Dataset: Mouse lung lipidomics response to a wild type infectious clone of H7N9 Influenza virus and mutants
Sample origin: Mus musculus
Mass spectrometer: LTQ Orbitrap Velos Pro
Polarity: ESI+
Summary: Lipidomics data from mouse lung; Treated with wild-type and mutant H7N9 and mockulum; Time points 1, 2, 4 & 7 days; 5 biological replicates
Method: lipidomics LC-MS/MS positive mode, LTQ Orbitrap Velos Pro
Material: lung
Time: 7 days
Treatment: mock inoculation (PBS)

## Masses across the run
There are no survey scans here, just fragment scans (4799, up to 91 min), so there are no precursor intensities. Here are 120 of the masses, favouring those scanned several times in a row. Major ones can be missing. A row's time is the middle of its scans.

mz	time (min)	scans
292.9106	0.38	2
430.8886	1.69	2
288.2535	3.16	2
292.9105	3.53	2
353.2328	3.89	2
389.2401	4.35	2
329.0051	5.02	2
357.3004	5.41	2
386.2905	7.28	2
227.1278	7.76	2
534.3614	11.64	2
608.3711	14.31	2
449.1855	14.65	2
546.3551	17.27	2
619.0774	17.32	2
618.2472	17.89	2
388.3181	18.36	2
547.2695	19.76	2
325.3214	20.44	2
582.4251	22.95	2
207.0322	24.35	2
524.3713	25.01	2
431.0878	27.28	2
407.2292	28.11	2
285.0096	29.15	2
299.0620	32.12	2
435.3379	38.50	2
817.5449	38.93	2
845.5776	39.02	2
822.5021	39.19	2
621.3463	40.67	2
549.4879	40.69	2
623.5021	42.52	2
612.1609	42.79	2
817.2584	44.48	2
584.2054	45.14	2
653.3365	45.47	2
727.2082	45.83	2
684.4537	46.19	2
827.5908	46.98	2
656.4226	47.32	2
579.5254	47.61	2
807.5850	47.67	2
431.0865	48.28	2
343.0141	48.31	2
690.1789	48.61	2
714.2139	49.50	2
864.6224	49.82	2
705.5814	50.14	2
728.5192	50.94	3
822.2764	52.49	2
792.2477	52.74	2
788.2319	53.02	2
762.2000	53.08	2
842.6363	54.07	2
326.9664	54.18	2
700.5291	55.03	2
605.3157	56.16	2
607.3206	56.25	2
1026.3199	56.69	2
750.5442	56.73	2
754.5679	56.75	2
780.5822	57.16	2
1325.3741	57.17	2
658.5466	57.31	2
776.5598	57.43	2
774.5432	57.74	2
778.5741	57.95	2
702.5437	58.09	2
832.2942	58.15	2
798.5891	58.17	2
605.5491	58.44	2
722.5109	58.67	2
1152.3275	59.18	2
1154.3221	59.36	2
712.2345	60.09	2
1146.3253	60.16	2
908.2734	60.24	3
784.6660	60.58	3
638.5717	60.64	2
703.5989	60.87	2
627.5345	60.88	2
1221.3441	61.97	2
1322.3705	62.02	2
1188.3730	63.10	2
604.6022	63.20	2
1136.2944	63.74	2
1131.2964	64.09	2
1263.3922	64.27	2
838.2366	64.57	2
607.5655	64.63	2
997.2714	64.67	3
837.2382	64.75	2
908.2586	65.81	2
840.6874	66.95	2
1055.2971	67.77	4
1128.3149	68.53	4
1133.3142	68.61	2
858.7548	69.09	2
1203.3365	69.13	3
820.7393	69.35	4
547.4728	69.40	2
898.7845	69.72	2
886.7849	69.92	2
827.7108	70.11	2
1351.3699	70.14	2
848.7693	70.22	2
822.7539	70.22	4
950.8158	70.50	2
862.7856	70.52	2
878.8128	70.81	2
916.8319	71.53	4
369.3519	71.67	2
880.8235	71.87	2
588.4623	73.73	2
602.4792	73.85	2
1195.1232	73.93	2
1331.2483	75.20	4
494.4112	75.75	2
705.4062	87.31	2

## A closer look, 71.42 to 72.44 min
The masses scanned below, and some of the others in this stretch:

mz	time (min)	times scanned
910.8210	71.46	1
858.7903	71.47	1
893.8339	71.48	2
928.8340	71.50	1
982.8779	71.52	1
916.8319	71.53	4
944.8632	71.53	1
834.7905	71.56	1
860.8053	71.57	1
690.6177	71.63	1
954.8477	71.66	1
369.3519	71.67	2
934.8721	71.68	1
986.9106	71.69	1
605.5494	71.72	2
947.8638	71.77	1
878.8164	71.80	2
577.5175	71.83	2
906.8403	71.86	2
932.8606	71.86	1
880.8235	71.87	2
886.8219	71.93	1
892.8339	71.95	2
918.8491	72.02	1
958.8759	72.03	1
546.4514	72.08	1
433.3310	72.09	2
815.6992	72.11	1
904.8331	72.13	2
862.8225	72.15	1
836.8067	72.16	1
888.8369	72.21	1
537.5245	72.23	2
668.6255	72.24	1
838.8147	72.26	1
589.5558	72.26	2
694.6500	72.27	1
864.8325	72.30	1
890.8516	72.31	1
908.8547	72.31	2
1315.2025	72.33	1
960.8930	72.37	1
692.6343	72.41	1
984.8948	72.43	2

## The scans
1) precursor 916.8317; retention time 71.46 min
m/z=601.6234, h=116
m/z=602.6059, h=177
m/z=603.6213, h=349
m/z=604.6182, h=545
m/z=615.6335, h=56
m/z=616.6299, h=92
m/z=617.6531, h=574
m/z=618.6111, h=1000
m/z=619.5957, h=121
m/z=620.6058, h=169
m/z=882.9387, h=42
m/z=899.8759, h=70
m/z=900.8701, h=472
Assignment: Ion formula probably C58H110NO6+.

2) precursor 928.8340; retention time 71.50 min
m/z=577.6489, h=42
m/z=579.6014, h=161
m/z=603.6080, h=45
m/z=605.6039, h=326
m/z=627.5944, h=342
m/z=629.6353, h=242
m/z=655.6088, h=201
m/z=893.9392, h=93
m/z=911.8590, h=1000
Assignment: Ion formula probably C59H110NO6+. Some main peaks are unassigned, so the spectrum may be mixed.

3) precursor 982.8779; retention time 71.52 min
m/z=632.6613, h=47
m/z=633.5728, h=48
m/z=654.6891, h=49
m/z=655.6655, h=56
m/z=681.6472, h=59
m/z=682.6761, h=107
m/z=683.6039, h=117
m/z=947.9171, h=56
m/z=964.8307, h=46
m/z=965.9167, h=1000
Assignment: Ion formula probably C63H116NO6+. Some main peaks are unassigned, so the spectrum may be mixed.

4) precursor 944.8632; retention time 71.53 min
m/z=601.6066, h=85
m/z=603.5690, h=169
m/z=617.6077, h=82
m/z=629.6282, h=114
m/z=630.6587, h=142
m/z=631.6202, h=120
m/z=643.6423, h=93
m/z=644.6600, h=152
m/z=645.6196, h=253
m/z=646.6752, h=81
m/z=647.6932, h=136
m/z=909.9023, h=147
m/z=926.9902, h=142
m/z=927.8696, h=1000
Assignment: Ion formula probably C60H114NO6+.

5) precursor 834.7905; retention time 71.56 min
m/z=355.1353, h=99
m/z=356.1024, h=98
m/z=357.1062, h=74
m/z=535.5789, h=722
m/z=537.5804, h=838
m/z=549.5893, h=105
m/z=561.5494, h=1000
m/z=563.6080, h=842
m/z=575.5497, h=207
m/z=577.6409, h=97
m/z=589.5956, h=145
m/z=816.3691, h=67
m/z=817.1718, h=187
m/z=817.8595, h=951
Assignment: Ion formula probably C53H104NO5+.

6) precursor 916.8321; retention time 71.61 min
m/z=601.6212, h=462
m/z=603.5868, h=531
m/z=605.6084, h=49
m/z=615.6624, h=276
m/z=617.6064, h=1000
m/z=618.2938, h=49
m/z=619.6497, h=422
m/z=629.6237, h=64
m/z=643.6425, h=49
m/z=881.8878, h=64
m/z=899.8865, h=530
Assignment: Ion formula C58H110NO6+; adduct and structure open. A better scan would help confirm this.

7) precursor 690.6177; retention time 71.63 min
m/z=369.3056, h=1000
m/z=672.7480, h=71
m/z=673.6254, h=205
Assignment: Ion formula probably C47H80NO2+. A better scan would help confirm this.

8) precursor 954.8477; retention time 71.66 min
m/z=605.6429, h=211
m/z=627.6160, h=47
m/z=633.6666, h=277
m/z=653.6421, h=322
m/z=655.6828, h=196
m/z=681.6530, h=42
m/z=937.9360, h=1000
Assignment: Ion formula probably C61H112NO6+.

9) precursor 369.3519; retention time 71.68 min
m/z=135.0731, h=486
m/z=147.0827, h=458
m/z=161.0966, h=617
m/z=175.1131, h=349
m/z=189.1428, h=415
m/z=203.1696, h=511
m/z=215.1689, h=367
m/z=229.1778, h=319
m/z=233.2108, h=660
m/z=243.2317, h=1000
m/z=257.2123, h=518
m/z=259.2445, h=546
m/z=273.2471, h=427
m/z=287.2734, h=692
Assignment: Ion formula C27H45+; adduct and structure open. A better scan would help confirm this. Some main peaks are unassigned, so the spectrum may be mixed.

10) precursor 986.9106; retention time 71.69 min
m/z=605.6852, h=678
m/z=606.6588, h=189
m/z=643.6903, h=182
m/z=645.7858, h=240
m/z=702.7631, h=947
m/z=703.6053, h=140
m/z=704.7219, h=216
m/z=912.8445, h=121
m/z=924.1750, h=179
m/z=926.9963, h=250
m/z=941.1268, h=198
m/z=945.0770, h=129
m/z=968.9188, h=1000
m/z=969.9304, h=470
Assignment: Ion formula probably C63H120NO6+.

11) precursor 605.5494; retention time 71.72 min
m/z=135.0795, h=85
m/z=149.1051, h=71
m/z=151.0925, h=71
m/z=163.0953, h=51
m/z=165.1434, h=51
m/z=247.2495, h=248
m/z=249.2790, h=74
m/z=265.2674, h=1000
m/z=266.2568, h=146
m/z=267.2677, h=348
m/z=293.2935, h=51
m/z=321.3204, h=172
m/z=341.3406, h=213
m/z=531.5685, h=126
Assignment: Ion formula C39H73O4+; adduct and structure open. A better scan would help confirm this.

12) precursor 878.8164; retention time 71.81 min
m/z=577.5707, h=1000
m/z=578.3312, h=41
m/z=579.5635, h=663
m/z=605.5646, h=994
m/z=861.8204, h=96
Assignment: Ion formula C55H108NO6+; adduct and structure open. A better scan would help confirm this.

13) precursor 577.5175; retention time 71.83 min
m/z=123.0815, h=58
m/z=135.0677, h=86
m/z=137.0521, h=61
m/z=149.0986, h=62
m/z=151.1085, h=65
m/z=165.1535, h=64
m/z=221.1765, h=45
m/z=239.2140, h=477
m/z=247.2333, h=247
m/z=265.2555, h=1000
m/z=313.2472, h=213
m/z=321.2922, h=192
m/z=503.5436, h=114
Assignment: Ion formula C37H69O4+; adduct and structure open. A better scan would help confirm this. Some main peaks are unassigned, so the spectrum may be mixed.

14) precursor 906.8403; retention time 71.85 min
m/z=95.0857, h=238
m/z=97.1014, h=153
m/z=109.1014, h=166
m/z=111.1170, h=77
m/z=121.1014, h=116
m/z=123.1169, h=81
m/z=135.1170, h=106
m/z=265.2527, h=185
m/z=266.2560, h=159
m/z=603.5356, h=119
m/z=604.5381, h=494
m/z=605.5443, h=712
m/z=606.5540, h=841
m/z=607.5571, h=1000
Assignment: Ion formula probably C57H110NO6+. The selected precursor is its M+2 isotope peak.

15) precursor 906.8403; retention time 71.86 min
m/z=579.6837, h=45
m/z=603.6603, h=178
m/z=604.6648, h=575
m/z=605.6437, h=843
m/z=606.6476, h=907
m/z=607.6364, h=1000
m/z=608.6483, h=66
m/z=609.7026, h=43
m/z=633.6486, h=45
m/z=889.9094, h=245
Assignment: Ion formula probably C57H110NO6+. The selected precursor is its M+2 isotope peak.

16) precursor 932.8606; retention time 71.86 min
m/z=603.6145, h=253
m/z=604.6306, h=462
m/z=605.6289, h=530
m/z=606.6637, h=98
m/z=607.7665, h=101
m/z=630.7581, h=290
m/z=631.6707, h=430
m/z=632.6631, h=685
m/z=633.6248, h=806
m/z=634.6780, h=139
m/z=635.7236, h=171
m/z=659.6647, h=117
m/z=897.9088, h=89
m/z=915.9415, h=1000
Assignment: Ion formula probably C59H114NO6+. A better scan would help confirm this.

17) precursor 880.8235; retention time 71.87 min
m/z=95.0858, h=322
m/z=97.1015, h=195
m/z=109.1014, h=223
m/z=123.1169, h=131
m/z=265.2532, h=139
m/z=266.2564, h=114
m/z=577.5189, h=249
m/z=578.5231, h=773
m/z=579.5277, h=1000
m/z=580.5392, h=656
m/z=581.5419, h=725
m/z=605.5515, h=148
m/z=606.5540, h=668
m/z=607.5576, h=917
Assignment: Ion formula C55H108NO6+; adduct and structure open. The selected precursor is its M+2 isotope peak.

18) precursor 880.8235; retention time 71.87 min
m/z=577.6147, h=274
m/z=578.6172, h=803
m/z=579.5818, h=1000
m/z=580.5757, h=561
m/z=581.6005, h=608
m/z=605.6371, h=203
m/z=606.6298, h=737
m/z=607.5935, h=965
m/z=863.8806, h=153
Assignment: Ion formula probably C55H108NO6+. The selected precursor is its M+2 isotope peak.

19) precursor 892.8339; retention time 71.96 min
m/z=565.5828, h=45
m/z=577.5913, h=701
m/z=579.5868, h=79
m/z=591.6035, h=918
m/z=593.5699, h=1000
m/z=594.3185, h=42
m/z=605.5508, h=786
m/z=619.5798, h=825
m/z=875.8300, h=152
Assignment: Ion formula probably C56H110NO6+.

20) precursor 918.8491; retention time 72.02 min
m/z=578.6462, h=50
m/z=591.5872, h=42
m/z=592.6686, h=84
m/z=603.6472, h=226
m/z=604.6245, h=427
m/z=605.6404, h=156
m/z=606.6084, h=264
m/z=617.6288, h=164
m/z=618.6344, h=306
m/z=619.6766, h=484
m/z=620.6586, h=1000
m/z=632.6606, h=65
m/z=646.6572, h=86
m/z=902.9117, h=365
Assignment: Ion formula probably C58H112NO6+. A better scan would help confirm this.

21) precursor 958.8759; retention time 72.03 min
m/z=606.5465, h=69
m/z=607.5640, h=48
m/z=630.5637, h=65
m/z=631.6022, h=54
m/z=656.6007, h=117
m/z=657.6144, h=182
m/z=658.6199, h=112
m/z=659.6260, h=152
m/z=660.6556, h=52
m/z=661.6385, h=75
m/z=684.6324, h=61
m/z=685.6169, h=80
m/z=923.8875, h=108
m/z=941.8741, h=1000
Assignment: Ion formula probably C61H116NO6+. A better scan would help confirm this.
Fragment ions: m/z 941.8741 C61H115NO5+• | m/z 685.6169 C45H81O4+ | m/z 684.6324 C45H82NO3+ | m/z 656.6007 C43H78NO3+ | m/z 631.6022 C42H79O3+ | m/z 606.5465 C38H72NO4+

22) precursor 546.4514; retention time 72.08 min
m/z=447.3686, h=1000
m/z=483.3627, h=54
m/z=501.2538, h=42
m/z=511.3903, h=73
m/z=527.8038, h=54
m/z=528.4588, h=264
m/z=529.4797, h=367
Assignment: Ion formula probably C34H60NO4+. A better scan would help confirm this.

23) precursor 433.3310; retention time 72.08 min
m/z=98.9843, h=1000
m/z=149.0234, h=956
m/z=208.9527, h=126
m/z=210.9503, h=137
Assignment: Ion formula probably C27H45O4+. Some main peaks are unassigned, so the spectrum may be mixed.

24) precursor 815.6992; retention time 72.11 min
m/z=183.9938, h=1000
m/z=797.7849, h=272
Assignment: Ion formula probably C47H96N2O6P+. A better scan would help confirm this.

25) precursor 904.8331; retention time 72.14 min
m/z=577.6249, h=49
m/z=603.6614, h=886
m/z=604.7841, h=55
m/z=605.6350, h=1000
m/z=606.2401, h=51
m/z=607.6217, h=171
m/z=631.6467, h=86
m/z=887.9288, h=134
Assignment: Ion formula probably C57H110NO6+.

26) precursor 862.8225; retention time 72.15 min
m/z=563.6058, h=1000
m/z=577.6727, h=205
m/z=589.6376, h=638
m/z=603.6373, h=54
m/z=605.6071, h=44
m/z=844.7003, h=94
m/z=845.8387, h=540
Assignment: Ion formula probably C55H108NO5+. A better scan would help confirm this. Some main peaks are unassigned, so the spectrum may be mixed.

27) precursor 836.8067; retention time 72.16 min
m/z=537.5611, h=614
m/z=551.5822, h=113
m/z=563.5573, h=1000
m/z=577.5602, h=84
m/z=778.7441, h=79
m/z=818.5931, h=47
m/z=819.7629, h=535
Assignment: Ion formula probably C53H106NO5+. A better scan would help confirm this.

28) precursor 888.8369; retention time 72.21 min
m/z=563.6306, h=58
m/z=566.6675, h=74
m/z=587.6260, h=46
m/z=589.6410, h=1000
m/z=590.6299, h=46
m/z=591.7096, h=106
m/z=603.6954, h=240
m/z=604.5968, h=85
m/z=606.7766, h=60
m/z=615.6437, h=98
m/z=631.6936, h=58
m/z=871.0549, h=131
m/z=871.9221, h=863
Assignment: Ion formula probably C57H110NO5+. A better scan would help confirm this.

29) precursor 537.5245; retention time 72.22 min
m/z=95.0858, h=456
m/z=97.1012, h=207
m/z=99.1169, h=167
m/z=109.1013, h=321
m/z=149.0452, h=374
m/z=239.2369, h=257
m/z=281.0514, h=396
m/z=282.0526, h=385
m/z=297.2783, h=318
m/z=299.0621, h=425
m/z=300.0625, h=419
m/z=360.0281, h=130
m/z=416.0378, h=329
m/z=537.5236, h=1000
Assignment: Low-mass fragments fit 109.1013 C8H13+, 99.1169 C7H15+, 97.1012 C7H13+, 95.0858 C7H11+.

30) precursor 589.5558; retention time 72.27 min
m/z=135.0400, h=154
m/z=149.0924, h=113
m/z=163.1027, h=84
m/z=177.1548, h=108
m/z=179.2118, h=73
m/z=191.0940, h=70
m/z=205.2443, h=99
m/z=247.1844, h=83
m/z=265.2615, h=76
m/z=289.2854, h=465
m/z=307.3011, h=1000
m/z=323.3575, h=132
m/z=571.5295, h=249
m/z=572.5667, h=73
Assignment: Ion formula probably C39H73O3+.

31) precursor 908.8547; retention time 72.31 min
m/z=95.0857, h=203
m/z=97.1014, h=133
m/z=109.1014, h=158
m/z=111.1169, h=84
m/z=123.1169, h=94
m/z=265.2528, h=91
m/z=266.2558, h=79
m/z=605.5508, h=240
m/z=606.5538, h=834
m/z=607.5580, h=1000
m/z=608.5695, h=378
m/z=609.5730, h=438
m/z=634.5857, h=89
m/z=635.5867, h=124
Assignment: Ion formula probably C57H112NO6+. The selected precursor is its M+2 isotope peak.

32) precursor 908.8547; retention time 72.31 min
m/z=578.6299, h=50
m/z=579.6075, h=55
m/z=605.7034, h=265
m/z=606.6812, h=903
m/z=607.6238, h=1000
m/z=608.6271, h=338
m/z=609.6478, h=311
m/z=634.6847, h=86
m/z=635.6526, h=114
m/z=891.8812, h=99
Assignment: Ion formula C57H112NO6+; adduct and structure open. The selected precursor is its M+2 isotope peak.

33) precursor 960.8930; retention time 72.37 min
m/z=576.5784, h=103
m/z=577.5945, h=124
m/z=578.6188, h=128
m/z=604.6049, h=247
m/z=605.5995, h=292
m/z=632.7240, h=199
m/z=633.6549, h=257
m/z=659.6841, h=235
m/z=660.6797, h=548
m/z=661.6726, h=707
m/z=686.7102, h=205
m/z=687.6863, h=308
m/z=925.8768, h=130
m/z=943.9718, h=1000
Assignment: Ion formula probably C61H118NO6+.

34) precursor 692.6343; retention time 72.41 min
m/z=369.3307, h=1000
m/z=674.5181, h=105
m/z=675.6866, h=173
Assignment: Ion formula probably C47H82NO2+. A better scan would help confirm this. Some main peaks are unassigned, so the spectrum may be mixed.

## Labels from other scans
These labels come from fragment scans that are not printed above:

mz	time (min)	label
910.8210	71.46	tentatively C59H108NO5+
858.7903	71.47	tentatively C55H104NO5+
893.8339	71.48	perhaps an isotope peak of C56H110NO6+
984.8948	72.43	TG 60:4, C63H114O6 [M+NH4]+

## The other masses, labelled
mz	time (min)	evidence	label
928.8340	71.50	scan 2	tentatively C59H110NO6+ (the spectrum may be mixed)
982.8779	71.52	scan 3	tentatively C63H116NO6+ (the spectrum may be mixed)
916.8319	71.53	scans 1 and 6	tentatively C58H110NO6+
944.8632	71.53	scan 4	tentatively C60H114NO6+
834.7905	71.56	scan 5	tentatively C53H104NO5+
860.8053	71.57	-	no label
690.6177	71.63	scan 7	tentatively C47H80NO2+
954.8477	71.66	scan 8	tentatively C61H112NO6+
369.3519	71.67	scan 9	probably C27H45+ (the spectrum may be mixed)
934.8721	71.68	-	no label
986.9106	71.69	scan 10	tentatively C63H120NO6+
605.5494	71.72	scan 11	probably C39H73O4+
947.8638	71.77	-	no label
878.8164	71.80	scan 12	probably C55H108NO6+
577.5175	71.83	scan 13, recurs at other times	probably C37H69O4+ (the spectrum may be mixed) (perhaps background, or a peak's tail)
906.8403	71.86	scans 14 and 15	perhaps an isotope peak of C57H110NO6+
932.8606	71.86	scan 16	tentatively C59H114NO6+
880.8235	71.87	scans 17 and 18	perhaps an isotope peak of C55H108NO6+
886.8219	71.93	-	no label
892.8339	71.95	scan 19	tentatively C56H110NO6+
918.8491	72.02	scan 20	tentatively C58H112NO6+
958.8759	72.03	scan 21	tentatively C61H116NO6+
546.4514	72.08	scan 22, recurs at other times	tentatively C34H60NO4+ (perhaps background, or a peak's tail)
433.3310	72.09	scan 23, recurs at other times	tentatively C27H45O4+ (the spectrum may be mixed) (perhaps background, or a peak's tail)
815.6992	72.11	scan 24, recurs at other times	tentatively C47H96N2O6P+ (perhaps background, or a peak's tail)
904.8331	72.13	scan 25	tentatively C57H110NO6+
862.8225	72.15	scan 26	tentatively C55H108NO5+ (the spectrum may be mixed)
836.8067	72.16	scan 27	tentatively C53H106NO5+
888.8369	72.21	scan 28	tentatively C57H110NO5+
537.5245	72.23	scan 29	no label
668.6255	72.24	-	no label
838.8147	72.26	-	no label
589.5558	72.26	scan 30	tentatively C39H73O3+
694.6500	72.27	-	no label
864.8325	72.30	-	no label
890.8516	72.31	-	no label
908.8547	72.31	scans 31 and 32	perhaps an isotope peak of C57H112NO6+
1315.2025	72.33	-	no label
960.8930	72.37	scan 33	tentatively C61H118NO6+
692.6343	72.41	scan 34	tentatively C47H82NO2+ (the spectrum may be mixed)